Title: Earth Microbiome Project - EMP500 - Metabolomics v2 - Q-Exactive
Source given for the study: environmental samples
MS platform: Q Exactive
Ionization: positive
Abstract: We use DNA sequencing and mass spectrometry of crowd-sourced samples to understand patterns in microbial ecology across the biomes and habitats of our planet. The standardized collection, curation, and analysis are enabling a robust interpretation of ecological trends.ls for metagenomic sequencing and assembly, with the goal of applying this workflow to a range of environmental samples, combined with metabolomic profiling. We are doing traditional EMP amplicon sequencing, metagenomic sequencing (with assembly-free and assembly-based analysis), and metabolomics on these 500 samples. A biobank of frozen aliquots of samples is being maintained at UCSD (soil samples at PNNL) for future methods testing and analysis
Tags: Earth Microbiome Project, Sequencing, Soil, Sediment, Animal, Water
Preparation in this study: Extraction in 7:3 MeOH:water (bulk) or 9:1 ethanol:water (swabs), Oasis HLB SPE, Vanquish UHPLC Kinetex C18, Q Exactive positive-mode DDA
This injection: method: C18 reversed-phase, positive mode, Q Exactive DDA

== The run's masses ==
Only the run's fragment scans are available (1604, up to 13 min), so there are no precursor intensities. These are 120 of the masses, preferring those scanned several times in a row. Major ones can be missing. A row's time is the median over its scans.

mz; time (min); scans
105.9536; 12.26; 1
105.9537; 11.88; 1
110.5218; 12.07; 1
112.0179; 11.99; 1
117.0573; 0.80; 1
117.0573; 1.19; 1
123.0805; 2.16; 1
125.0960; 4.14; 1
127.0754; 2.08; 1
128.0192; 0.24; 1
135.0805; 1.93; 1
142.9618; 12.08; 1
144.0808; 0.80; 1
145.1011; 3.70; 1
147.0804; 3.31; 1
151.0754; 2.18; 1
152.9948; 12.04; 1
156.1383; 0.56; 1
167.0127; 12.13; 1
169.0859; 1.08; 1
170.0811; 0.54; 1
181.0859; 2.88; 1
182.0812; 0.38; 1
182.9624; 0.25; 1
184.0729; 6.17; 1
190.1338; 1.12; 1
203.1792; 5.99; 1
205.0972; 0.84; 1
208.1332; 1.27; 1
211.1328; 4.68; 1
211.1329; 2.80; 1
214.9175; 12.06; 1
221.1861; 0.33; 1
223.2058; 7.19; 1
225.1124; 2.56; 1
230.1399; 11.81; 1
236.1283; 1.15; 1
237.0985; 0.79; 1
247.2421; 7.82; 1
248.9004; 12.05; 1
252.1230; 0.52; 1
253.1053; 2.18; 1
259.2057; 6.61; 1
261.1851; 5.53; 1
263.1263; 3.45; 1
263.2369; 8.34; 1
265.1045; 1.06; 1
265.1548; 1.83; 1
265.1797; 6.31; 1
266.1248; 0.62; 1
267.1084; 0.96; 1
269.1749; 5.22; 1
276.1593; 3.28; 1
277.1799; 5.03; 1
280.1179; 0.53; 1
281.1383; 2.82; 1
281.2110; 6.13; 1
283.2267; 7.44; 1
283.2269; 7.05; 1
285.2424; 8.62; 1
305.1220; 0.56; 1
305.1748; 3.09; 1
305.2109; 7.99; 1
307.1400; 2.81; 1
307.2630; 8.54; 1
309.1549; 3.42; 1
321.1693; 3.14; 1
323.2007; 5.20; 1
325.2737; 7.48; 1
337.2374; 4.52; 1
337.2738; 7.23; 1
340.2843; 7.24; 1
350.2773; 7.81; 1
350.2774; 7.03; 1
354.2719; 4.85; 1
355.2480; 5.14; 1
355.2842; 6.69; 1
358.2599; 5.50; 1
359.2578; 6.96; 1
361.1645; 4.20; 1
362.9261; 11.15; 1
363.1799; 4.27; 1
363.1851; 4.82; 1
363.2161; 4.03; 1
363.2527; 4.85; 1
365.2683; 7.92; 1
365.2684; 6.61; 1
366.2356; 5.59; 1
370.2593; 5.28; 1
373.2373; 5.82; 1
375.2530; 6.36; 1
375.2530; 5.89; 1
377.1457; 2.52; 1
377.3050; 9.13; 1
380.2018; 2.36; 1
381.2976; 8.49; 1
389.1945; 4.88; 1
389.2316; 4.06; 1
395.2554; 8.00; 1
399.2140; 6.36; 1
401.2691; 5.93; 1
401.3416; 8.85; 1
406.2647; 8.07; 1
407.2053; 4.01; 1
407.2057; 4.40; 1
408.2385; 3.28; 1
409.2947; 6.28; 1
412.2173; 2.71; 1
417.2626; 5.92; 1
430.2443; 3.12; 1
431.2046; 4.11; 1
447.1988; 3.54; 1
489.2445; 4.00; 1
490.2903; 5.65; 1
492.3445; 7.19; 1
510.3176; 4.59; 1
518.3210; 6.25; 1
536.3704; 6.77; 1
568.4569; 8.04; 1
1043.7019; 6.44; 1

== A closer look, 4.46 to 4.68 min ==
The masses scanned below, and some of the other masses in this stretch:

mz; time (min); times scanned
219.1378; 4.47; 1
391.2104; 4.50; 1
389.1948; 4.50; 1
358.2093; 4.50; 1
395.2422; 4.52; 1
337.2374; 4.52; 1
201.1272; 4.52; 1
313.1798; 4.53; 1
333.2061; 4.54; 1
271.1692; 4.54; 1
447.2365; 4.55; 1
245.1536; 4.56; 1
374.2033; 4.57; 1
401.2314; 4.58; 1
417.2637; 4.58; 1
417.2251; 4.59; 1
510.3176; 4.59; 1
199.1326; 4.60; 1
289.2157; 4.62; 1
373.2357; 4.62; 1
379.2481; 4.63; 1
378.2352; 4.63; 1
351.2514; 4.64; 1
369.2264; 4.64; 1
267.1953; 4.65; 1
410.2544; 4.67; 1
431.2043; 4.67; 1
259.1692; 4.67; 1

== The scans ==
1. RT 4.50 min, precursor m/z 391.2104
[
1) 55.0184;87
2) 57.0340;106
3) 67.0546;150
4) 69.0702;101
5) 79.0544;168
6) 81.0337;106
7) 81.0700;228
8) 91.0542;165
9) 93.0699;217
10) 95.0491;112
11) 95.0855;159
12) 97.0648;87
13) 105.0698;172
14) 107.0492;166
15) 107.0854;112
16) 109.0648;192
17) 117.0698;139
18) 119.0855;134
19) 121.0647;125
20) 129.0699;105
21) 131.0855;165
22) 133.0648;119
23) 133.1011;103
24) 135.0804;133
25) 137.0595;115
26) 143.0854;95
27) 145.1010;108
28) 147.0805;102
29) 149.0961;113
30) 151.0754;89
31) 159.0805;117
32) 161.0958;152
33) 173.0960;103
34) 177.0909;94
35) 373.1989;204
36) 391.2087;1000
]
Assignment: Ion C20H32NaO6+, likely [M+Na]+ of C20H32O6; structure open. Estimated probability 0.73.
Annotated peaks: 391.2087 precursor | 373.1989 C20H30NaO5+ (loss of H2O) | 177.0909 C11H13O2+ | 173.0960 C12H13O+ | 161.0958 C11H13O+ | 159.0805 C11H11O+ | 151.0754 C9H11O2+ | 149.0961 C10H13O+ | 147.0805 C10H11O+ | 143.0854 C11H11+ | 137.0595 C8H9O2+ | 133.0648 C9H9O+ | 129.0699 C10H9+ | 121.0647 C8H9O+ | 119.0855 C9H11+ | 117.0698 C9H9+ | 109.0648 C7H9O+ | 107.0854 C8H11+ | 107.0492 C7H7O+ | 105.0698 C8H9+ | 97.0648 C6H9O+ | 95.0855 C7H11+ | 95.0491 C6H7O+ | 93.0699 C7H9+ | 91.0542 C7H7+ | 81.0700 C6H9+ | 81.0337 C5H5O+ | 79.0544 C6H7+ | 69.0702 C5H9+ | 67.0546 C5H7+ | 57.0340 C3H5O+ | 55.0184 C3H3O+

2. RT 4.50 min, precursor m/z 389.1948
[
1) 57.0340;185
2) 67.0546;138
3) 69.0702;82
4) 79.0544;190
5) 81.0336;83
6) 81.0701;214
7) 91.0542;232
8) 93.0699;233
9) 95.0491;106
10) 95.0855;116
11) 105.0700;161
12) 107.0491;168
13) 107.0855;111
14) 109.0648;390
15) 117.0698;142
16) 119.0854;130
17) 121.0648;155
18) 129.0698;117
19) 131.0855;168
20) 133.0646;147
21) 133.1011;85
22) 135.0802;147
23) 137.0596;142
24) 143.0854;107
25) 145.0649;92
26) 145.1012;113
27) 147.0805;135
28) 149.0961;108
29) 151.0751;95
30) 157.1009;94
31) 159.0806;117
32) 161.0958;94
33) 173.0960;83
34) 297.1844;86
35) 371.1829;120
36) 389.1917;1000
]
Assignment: Ranked ion formulas (unconfirmed): C22H29O6+ 0.78; C15H34O9P+ 0.12. If C22H29O6+: assigned ions: 297.1844 C20H25O2+, 173.0960 C12H13O+, 161.0958 C11H13O+, 159.0806 C11H11O+, 157.1009 C12H13+, 151.0751 C9H11O2+, 149.0961 C10H13O+, 147.0805 C10H11O+, 145.0649 C10H9O+, 143.0854 C11H11+, 137.0596 C8H9O2+, 133.0646 C9H9O+, 129.0698 C10H9+, 121.0648 C8H9O+, 119.0854 C9H11+, 117.0698 C9H9+, 109.0648 C7H9O+, 107.0855 C8H11+, 107.0491 C7H7O+, 105.0700 C8H9+, 95.0855 C7H11+, 95.0491 C6H7O+, 93.0699 C7H9+, 91.0542 C7H7+, 81.0701 C6H9+, 81.0336 C5H5O+, 79.0544 C6H7+, 69.0702 C5H9+, 67.0546 C5H7+, 57.0340 C3H5O+. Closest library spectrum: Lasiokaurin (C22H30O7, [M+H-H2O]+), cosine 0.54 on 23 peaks; too weak to name it.

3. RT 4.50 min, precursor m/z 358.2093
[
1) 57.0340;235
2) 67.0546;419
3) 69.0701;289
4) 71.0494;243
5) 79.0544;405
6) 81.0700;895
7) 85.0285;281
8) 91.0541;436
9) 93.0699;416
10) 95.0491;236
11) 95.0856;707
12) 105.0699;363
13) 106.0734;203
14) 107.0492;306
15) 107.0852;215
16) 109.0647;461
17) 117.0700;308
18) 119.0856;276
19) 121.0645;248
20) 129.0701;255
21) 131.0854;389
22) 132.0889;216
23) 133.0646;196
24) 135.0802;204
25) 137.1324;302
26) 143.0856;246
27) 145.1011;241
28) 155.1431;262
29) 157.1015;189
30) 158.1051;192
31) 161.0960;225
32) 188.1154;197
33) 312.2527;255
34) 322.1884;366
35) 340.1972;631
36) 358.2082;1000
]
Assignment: Ion formula C22H29O4+; adduct and structure open. The selected precursor is its M+1 isotope peak. Estimated probability 0.96.

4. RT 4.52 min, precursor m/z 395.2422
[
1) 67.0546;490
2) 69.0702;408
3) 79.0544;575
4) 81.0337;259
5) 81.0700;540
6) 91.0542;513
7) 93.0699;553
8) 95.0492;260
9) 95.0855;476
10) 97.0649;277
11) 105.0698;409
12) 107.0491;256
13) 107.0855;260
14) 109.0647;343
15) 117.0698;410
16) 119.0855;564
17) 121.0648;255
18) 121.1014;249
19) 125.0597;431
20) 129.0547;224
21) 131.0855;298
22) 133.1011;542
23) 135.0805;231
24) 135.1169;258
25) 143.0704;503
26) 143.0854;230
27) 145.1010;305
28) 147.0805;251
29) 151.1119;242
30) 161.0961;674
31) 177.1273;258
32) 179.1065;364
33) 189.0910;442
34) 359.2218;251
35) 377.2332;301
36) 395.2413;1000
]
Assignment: Ion formula C22H35O6+; adduct and structure open. Estimated probability 0.99.
Annotated peaks: 395.2413 precursor | 377.2332 C22H33O5+ (loss of H2O) | 359.2218 C22H31O4+ (loss of 2 H2O) | 189.0910 C12H13O2+ | 179.1065 C11H15O2+ | 177.1273 C12H17O+ | 161.0961 C11H13O+ | 151.1119 C10H15O+ | 147.0805 C10H11O+ | 143.0854 C11H11+ | 143.0704 C7H11O3+ | 135.1169 C10H15+ | 129.0547 C6H9O3+ | 125.0597 C7H9O2+ | 121.0648 C8H9O+ | 119.0855 C9H11+ | 117.0698 C9H9+ | 109.0647 C7H9O+ | 107.0855 C8H11+ | 107.0491 C7H7O+ | 105.0698 C8H9+ | 97.0649 C6H9O+ | 95.0855 C7H11+ | 95.0492 C6H7O+ | 93.0699 C7H9+ | 91.0542 C7H7+ | 81.0700 C6H9+ | 81.0337 C5H5O+ | 79.0544 C6H7+ | 69.0702 C5H9+ | 67.0546 C5H7+

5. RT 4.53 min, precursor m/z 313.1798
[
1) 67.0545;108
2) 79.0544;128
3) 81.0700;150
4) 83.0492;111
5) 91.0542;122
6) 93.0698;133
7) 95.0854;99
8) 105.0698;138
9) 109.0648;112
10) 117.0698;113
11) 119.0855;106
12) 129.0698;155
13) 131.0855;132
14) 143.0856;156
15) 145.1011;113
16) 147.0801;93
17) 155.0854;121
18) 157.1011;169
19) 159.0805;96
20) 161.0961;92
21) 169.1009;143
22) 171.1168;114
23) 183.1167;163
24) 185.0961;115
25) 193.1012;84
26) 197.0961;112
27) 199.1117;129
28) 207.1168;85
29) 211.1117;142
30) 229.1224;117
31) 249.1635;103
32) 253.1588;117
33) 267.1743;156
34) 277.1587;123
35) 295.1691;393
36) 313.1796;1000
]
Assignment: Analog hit: Prostaglandin E2 | CCCCCC(O)C=CC1C(O)CC(=O)C1CC=CCCCC(=O)O | [M+H-2H2O]+ | delta -4.0313 | -H4. Ion formula C20H25O3+. The scaffold is a hypothesis.
Annotated peaks: 313.1796 precursor | 295.1691 C20H23O2+ (loss of H2O) | 277.1587 C20H21O+ (loss of 2 H2O) | 267.1743 C19H23O+ (loss of CH2O2) | 253.1588 C18H21O+ (loss of C2H4O2) | 249.1635 C19H21+ (loss of CH2O2 + H2O) | 211.1117 C15H15O+ | 197.0961 C14H13O+ | 185.0961 C13H13O+ | 183.1167 C14H15+ | 169.1009 C13H13+ | 159.0805 C11H11O+ | 157.1011 C12H13+ | 155.0854 C12H11+ | 143.0856 C11H11+ | 129.0698 C10H9+ | 119.0855 C9H11+ | 117.0698 C9H9+ | 105.0698 C8H9+ | 95.0854 C7H11+ | 93.0698 C7H9+ | 91.0542 C7H7+ | 81.0700 C6H9+ | 79.0544 C6H7+ | 67.0545 C5H7+

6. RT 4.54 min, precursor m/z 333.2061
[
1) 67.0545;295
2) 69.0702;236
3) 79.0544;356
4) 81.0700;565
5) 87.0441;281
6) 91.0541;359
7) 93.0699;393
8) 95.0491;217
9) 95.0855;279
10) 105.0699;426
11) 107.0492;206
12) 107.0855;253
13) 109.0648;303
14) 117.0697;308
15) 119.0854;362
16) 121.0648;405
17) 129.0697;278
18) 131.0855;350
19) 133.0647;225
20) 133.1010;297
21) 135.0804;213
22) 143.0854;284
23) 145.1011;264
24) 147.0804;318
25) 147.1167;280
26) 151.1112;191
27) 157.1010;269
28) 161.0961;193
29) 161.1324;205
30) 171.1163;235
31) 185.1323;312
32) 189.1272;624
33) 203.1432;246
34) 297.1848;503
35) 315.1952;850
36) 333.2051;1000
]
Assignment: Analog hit: Prostaglandin A1 | CCCCCC(O)C=CC1C=CC(=O)C1CCCCCCC(=O)O | [M+H-H2O]+ | delta +13.9793 | +O -H2. That gives C20H29O4+. Reads as CH2 oxidized to a carbonyl. The formula is firmer than the structure.
Annotated peaks: 333.2051 precursor | 315.1952 C20H27O3+ (loss of H2O) | 297.1848 C20H25O2+ (loss of 2 H2O) | 203.1432 C14H19O+ | 189.1272 C13H17O+ | 185.1323 C14H17+ | 171.1163 C13H15+ | 161.1324 C12H17+ | 161.0961 C11H13O+ | 157.1010 C12H13+ | 147.1167 C11H15+ | 147.0804 C10H11O+ | 143.0854 C11H11+ | 133.0647 C9H9O+ | 129.0697 C10H9+ | 121.0648 C8H9O+ | 119.0854 C9H11+ | 117.0697 C9H9+ | 109.0648 C7H9O+ | 107.0855 C8H11+ | 107.0492 C7H7O+ | 105.0699 C8H9+ | 95.0855 C7H11+ | 95.0491 C6H7O+ | 93.0699 C7H9+ | 91.0541 C7H7+ | 81.0700 C6H9+ | 79.0544 C6H7+ | 69.0702 C5H9+ | 67.0545 C5H7+

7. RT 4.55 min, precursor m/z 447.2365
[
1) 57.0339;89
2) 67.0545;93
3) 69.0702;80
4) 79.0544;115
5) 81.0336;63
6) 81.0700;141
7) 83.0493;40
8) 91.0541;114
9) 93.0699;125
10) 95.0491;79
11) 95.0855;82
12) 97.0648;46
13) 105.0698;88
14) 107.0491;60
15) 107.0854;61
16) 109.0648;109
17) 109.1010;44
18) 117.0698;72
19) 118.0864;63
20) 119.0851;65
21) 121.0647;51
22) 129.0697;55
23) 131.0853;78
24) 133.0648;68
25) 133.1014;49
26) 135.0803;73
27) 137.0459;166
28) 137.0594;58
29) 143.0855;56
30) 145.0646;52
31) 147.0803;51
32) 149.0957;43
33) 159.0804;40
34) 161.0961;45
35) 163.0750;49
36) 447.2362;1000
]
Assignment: Ion formula C25H35O7+; adduct and structure open. Estimated probability 0.99.
Annotated peaks: 447.2362 precursor | 163.0750 C10H11O2+ | 161.0961 C11H13O+ | 159.0804 C11H11O+ | 149.0957 C10H13O+ | 147.0803 C10H11O+ | 145.0646 C10H9O+ | 143.0855 C11H11+ | 137.0594 C8H9O2+ | 133.0648 C9H9O+ | 129.0697 C10H9+ | 121.0647 C8H9O+ | 119.0851 C9H11+ | 117.0698 C9H9+ | 109.1010 C8H13+ | 109.0648 C7H9O+ | 107.0854 C8H11+ | 107.0491 C7H7O+ | 105.0698 C8H9+ | 97.0648 C6H9O+ | 95.0855 C7H11+ | 95.0491 C6H7O+ | 93.0699 C7H9+ | 91.0541 C7H7+ | 83.0493 C5H7O+ | 81.0700 C6H9+ | 81.0336 C5H5O+ | 79.0544 C6H7+ | 69.0702 C5H9+ | 67.0545 C5H7+ | 57.0339 C3H5O+

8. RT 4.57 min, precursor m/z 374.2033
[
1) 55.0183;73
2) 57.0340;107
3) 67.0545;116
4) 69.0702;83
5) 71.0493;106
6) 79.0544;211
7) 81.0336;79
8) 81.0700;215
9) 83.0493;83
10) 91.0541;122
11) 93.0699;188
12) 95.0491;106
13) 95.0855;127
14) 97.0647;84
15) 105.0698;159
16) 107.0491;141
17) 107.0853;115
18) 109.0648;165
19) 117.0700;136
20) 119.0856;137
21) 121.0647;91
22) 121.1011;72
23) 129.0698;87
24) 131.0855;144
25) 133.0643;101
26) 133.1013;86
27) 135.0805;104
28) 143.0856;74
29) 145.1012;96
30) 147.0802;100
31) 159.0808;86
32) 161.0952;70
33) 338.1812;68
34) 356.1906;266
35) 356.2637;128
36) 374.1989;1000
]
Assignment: Neutral losses: 2 H2O to 338.1812. Fragments with one fitting formula: 143.0856 C11H11+, 133.0643 C9H9O+, 129.0698 C10H9+, 121.0647 C8H9O+, 119.0856 C9H11+, 117.0700 C9H9+, 109.0648 C7H9O+, 107.0853 C8H11+, 107.0491 C7H7O+, 105.0698 C8H9+, 97.0647 C6H9O+, 95.0855 C7H11+, 95.0491 C6H7O+, 93.0699 C7H9+, 91.0541 C7H7+, 83.0493 C5H7O+, 81.0700 C6H9+, 81.0336 C5H5O+, 79.0544 C6H7+, 71.0493 C4H7O+, 69.0702 C5H9+, 67.0545 C5H7+, 55.0183 C3H3O+. Possible markers: 91.0541 (benzyl or tropylium).

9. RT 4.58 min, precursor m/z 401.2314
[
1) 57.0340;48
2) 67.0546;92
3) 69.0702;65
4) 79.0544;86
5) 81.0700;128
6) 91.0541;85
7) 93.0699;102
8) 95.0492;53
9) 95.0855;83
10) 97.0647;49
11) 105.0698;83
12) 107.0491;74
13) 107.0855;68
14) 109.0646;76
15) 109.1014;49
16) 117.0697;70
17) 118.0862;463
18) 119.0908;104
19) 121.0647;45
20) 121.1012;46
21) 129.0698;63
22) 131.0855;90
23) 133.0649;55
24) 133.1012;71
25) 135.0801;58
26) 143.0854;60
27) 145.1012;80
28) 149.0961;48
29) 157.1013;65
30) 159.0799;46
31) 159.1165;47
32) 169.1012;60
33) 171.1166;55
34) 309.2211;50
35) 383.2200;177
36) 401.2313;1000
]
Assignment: Ion formula probably C22H34NaO5+. This ion alone may not settle the call. Estimated probability 0.53.
Annotated peaks: 401.2313 precursor | 383.2200 C22H32NaO4+ (loss of H2O) | 309.2211 C22H29O+ | 171.1166 C13H15+ | 169.1012 C13H13+ | 159.1165 C12H15+ | 159.0799 C11H11O+ | 157.1013 C12H13+ | 149.0961 C10H13O+ | 143.0854 C11H11+ | 133.0649 C9H9O+ | 129.0698 C10H9+ | 121.0647 C8H9O+ | 117.0697 C9H9+ | 109.1014 C8H13+ | 109.0646 C7H9O+ | 107.0855 C8H11+ | 107.0491 C7H7O+ | 105.0698 C8H9+ | 97.0647 C6H9O+ | 95.0855 C7H11+ | 95.0492 C6H7O+ | 93.0699 C7H9+ | 91.0541 C7H7+ | 81.0700 C6H9+ | 79.0544 C6H7+ | 69.0702 C5H9+ | 67.0546 C5H7+ | 57.0340 C3H5O+

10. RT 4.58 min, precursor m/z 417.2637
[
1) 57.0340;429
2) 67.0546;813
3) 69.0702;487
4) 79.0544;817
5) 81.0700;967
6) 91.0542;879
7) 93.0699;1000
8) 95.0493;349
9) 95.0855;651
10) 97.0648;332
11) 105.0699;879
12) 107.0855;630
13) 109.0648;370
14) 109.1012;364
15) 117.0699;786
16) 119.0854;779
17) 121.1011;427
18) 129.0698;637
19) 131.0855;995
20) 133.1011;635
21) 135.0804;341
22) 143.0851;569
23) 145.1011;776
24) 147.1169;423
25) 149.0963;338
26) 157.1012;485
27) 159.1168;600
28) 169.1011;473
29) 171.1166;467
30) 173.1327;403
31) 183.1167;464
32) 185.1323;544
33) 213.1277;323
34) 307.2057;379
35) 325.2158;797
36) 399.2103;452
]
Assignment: Ion formula C25H37O5+; adduct and structure open. Estimated probability 0.99.
Annotated peaks: 325.2158 C22H29O2+ (loss of C3H8O3) | 307.2057 C22H27O+ | 213.1277 C15H17O+ | 185.1323 C14H17+ | 183.1167 C14H15+ | 173.1327 C13H17+ | 171.1166 C13H15+ | 169.1011 C13H13+ | 159.1168 C12H15+ | 157.1012 C12H13+ | 149.0963 C10H13O+ | 147.1169 C11H15+ | 143.0851 C11H11+ | 129.0698 C10H9+ | 119.0854 C9H11+ | 117.0699 C9H9+ | 109.1012 C8H13+ | 109.0648 C7H9O+ | 107.0855 C8H11+ | 105.0699 C8H9+ | 97.0648 C6H9O+ | 95.0855 C7H11+ | 95.0493 C6H7O+ | 93.0699 C7H9+ | 91.0542 C7H7+ | 81.0700 C6H9+ | 79.0544 C6H7+ | 69.0702 C5H9+ | 67.0546 C5H7+ | 57.0340 C3H5O+

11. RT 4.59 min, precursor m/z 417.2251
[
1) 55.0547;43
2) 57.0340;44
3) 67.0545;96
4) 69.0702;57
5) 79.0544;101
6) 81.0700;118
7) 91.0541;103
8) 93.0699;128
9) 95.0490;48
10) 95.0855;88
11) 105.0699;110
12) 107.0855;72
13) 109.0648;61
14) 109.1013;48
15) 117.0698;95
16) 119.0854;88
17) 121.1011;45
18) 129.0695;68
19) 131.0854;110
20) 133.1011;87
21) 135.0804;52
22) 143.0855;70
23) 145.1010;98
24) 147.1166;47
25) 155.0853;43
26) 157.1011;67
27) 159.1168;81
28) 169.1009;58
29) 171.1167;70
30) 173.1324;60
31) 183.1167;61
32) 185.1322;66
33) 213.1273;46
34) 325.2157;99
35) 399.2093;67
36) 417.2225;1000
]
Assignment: Ion C22H34NaO6+, likely [M+Na]+ of C22H34O6; structure open. Estimated probability 0.95.
Annotated peaks: 417.2225 precursor | 325.2157 C22H29O2+ | 213.1273 C15H17O+ | 185.1322 C14H17+ | 183.1167 C14H15+ | 173.1324 C13H17+ | 171.1167 C13H15+ | 169.1009 C13H13+ | 159.1168 C12H15+ | 157.1011 C12H13+ | 155.0853 C12H11+ | 147.1166 C11H15+ | 143.0855 C11H11+ | 129.0695 C10H9+ | 119.0854 C9H11+ | 117.0698 C9H9+ | 109.1013 C8H13+ | 109.0648 C7H9O+ | 107.0855 C8H11+ | 105.0699 C8H9+ | 95.0855 C7H11+ | 95.0490 C6H7O+ | 93.0699 C7H9+ | 91.0541 C7H7+ | 81.0700 C6H9+ | 79.0544 C6H7+ | 69.0702 C5H9+ | 67.0545 C5H7+ | 57.0340 C3H5O+ | 55.0547 C4H7+
Structure candidates for C22H34O6 [M+Na]+, most likely first: delta5-8-neurof, CCC=CCC=CCC=CCC1OC(C(O)C=CC(O)CCC(=O)O)CC1O: 0.07 | CCC=CCC=CCC(O)C=CC1OC(C(O)CC=CCCC(=O)O)CC1O: 0.07 | delta18-13-NeuroF, CCC(O)C=CC(O)C1CC(O)C(CC=CCC=CCC=CCCC(=O)O)O1: 0.07 | CCC(O)C=CC1OC(C(O)CC=CCC=CCC=CCCC(=O)O)CC1O: 0.06 | CCC1OC(C(O)C=CC(O)CC=CCC=CCC=CCCC(=O)O)CC1O: 0.05 | something else: 0.68

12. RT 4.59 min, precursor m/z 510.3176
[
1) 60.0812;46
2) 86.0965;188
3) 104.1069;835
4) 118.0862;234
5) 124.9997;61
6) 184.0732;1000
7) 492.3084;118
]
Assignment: Tentatively the lipid LPC 16:1;O (C24H48NO8P, [M+H]+). Estimated probability 0.83.
Annotated peaks: 492.3084 C24H47NO7P+ (loss of H2O) | 184.0732 C5H15NO4P+ | 124.9997 C2H6O4P+ | 118.0862 C5H12NO2+ | 104.1069 C5H14NO+ | 86.0965 C5H12N+ | 60.0812 C3H10N+

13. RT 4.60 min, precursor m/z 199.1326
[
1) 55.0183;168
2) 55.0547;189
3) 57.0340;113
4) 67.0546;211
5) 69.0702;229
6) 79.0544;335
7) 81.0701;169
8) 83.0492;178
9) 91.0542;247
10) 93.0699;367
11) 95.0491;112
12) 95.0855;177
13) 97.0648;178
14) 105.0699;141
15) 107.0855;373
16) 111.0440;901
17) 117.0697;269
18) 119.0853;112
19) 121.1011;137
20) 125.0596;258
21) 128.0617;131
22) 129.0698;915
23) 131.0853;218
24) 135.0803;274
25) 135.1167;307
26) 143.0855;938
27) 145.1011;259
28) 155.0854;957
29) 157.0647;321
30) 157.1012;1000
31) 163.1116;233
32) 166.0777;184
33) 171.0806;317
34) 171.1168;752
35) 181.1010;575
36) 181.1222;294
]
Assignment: Ion formula C11H19O3+; adduct and structure open. This scan alone may not settle the call. Estimated probability 0.90.
Annotated peaks: 181.1222 C11H17O2+ (loss of H2O) | 163.1116 C11H15O+ (loss of 2 H2O) | 135.1167 C10H15+ (loss of CH2O2 + H2O) | 129.0698 C10H9+ | 125.0596 C7H9O2+ (loss of C4H10O) | 119.0853 C9H11+ | 117.0697 C9H9+ | 111.0440 C6H7O2+ (loss of C5H12O) | 107.0855 C8H11+ (loss of C3H8O3) | 105.0699 C8H9+ | 97.0648 C6H9O+ | 95.0855 C7H11+ | 95.0491 C6H7O+ | 93.0699 C7H9+ | 91.0542 C7H7+ | 83.0492 C5H7O+ | 81.0701 C6H9+ | 79.0544 C6H7+ | 69.0702 C5H9+ | 67.0546 C5H7+ | 57.0340 C3H5O+ | 55.0547 C4H7+ | 55.0183 C3H3O+

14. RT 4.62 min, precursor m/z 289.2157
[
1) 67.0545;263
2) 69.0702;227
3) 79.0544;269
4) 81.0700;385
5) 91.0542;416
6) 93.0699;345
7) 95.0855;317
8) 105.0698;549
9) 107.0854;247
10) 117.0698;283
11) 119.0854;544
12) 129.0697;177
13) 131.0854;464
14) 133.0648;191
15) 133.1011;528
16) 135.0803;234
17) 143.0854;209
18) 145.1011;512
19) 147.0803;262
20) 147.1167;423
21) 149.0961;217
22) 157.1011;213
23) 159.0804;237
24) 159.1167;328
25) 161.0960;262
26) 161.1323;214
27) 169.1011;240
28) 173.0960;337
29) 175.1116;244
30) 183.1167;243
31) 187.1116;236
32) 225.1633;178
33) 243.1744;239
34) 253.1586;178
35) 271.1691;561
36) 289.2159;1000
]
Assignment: Ion formula C19H29O2+; adduct and structure open. Estimated probability 1.00.
Annotated peaks: 289.2159 precursor | 243.1744 C17H23O+ (loss of C2H6O) | 225.1633 C17H21+ | 187.1116 C13H15O+ | 175.1116 C12H15O+ | 173.0960 C12H13O+ | 161.1323 C12H17+ | 161.0960 C11H13O+ | 159.1167 C12H15+ | 159.0804 C11H11O+ | 157.1011 C12H13+ | 149.0961 C10H13O+ | 147.1167 C11H15+ | 147.0803 C10H11O+ | 143.0854 C11H11+ | 133.0648 C9H9O+ | 129.0697 C10H9+ | 119.0854 C9H11+ | 117.0698 C9H9+ | 107.0854 C8H11+ | 105.0698 C8H9+ | 95.0855 C7H11+ | 93.0699 C7H9+ | 91.0542 C7H7+ | 81.0700 C6H9+ | 79.0544 C6H7+ | 69.0702 C5H9+ | 67.0545 C5H7+

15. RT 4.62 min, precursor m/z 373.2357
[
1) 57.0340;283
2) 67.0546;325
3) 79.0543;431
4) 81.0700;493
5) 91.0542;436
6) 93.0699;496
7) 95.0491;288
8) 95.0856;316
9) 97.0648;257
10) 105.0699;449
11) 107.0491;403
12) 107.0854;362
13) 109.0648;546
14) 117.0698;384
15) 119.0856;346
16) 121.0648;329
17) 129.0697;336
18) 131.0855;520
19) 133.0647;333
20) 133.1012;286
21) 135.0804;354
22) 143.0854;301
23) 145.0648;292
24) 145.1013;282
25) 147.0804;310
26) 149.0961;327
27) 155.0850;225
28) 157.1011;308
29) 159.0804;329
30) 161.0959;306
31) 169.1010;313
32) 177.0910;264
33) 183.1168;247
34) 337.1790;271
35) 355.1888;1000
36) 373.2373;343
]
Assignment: Ion formula C21H34NaO4+; adduct and structure open. This ion alone may not settle the call. Estimated probability 0.91.
Annotated peaks: 373.2373 precursor | 183.1168 C14H15+ | 177.0910 C11H13O2+ | 169.1010 C13H13+ | 161.0959 C11H13O+ | 159.0804 C11H11O+ | 157.1011 C12H13+ | 155.0850 C12H11+ | 149.0961 C10H13O+ | 147.0804 C10H11O+ | 145.0648 C10H9O+ | 143.0854 C11H11+ | 133.0647 C9H9O+ | 129.0697 C10H9+ | 121.0648 C8H9O+ | 119.0856 C9H11+ | 117.0698 C9H9+ | 109.0648 C7H9O+ | 107.0854 C8H11+ | 107.0491 C7H7O+ | 105.0699 C8H9+ | 97.0648 C6H9O+ | 95.0856 C7H11+ | 95.0491 C6H7O+ | 93.0699 C7H9+ | 91.0542 C7H7+ | 81.0700 C6H9+ | 79.0543 C6H7+ | 67.0546 C5H7+ | 57.0340 C3H5O+

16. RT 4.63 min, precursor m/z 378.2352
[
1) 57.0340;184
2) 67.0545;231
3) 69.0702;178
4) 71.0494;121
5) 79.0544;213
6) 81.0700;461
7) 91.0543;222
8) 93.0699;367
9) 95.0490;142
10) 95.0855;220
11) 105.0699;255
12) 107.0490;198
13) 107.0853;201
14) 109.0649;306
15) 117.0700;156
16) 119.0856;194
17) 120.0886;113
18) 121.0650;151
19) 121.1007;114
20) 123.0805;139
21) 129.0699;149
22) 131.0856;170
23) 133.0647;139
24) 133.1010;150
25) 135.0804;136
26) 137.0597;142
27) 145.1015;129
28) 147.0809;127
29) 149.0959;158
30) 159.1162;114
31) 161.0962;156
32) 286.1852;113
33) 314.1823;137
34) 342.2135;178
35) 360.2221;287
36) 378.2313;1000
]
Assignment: Neutral losses: 2 H2O to 342.2135. Fragments with one fitting formula: 149.0959 C10H13O+, 137.0597 C8H9O2+, 129.0699 C10H9+, 123.0805 C8H11O+, 121.0650 C8H9O+, 119.0856 C9H11+, 117.0700 C9H9+, 109.0649 C7H9O+, 107.0853 C8H11+, 107.0490 C7H7O+, 105.0699 C8H9+, 95.0855 C7H11+, 95.0490 C6H7O+, 93.0699 C7H9+, 91.0543 C7H7+, 81.0700 C6H9+, 79.0544 C6H7+, 71.0494 C4H7O+, 69.0702 C5H9+, 67.0545 C5H7+, 57.0340 C3H5O+. Possible markers: 91.0543 (benzyl or tropylium).

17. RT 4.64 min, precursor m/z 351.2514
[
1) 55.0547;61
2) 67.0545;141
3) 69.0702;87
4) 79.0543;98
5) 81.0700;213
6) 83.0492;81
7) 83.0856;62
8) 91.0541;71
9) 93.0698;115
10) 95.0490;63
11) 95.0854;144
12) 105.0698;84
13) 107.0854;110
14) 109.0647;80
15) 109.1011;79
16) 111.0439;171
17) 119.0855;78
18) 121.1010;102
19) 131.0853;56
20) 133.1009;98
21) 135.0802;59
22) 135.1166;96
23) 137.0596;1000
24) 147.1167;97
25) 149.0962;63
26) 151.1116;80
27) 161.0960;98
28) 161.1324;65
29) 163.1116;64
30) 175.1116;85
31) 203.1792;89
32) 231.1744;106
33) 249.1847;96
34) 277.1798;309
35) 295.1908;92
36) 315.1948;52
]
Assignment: Tentatively the lipid MG 18:4 (C21H34O4, [M+H]+). Estimated probability 0.50.
Annotated peaks: 295.1908 C17H27O4+ (loss of C4H8) | 277.1798 C17H25O3+ (loss of C4H10O) | 249.1847 C16H25O2+ | 231.1744 C16H23O+ | 203.1792 C15H23+ | 175.1116 C12H15O+ | 163.1116 C11H15O+ | 161.1324 C12H17+ | 161.0960 C11H13O+ | 151.1116 C10H15O+ | 149.0962 C10H13O+ | 147.1167 C11H15+ | 137.0596 C8H9O2+ | 135.1166 C10H15+ | 119.0855 C9H11+ | 111.0439 C6H7O2+ | 109.1011 C8H13+ | 109.0647 C7H9O+ | 107.0854 C8H11+ | 105.0698 C8H9+ | 95.0854 C7H11+ | 95.0490 C6H7O+ | 93.0698 C7H9+ | 91.0541 C7H7+ | 83.0856 C6H11+ | 83.0492 C5H7O+ | 81.0700 C6H9+ | 79.0543 C6H7+ | 69.0702 C5H9+ | 67.0545 C5H7+ | 55.0547 C4H7+

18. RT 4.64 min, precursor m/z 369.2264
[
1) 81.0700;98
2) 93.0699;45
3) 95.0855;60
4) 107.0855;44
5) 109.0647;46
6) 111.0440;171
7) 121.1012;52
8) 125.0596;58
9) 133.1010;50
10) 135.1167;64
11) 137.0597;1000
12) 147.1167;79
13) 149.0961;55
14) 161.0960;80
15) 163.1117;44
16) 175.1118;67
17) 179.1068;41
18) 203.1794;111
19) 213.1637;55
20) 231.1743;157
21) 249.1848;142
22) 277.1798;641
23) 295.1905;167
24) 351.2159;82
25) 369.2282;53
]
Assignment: Ion C20H33O6+, likely [M+H]+ of C20H32O6; structure open. Estimated probability 0.83.
Annotated peaks: 369.2282 precursor | 351.2159 C20H31O5+ (loss of H2O) | 295.1905 C17H27O4+ (loss of C3H6O2) | 277.1798 C17H25O3+ (loss of C3H8O3) | 249.1848 C16H25O2+ | 231.1743 C16H23O+ | 203.1794 C15H23+ | 179.1068 C11H15O2+ | 175.1118 C12H15O+ | 163.1117 C11H15O+ | 161.0960 C11H13O+ | 149.0961 C10H13O+ | 147.1167 C11H15+ | 137.0597 C8H9O2+ | 135.1167 C10H15+ | 125.0596 C7H9O2+ | 111.0440 C6H7O2+ | 109.0647 C7H9O+ | 107.0855 C8H11+ | 95.0855 C7H11+ | 93.0699 C7H9+ | 81.0700 C6H9+

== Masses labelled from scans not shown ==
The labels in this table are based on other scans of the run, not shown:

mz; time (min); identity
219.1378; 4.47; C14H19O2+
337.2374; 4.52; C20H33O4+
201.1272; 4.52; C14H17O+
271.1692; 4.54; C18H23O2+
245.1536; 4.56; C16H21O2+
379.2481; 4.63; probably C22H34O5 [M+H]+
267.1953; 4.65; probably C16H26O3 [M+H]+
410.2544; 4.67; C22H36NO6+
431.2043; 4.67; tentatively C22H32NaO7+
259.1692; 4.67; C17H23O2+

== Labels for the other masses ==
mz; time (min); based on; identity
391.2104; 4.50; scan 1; probably C20H32O6 [M+Na]+
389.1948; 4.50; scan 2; no label
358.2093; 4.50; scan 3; perhaps an isotope peak of C22H29O4+
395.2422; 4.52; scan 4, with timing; probably [M+H]+ of the molecule that gives 417.2251 (C22H34O6)
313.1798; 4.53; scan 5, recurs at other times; C20H25O3+ (perhaps background, or a peak's tail)
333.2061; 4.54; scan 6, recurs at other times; C20H29O4+ (perhaps background, or a peak's tail)
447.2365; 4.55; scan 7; C25H35O7+
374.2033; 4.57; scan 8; no label
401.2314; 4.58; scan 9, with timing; probably [M+Na]+ of the molecule that gives 379.2481 (C22H34O5)
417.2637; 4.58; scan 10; C25H37O5+
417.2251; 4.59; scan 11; probably C22H34O6 [M+Na]+
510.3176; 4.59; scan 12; tentatively LPC 16:1;O, C24H48NO8P [M+H]+
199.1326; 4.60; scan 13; probably C11H19O3+
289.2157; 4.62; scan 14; C19H29O2+
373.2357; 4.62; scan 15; probably C21H34NaO4+
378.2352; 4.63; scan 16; no label
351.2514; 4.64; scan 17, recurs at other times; tentatively MG 18:4, C21H34O4 [M+H]+ (perhaps background, or a peak's tail)
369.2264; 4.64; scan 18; probably C20H32O6 [M+H]+

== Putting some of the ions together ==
- At 4.59 min, 2 masses probably come from one molecule, C22H34O6: 417.2251 [M+Na]+ and 395.2422 [M+H]+.
- At 4.63 min, 2 masses probably come from one molecule, C22H34O5: 379.2481 [M+H]+ and 401.2314 [M+Na]+.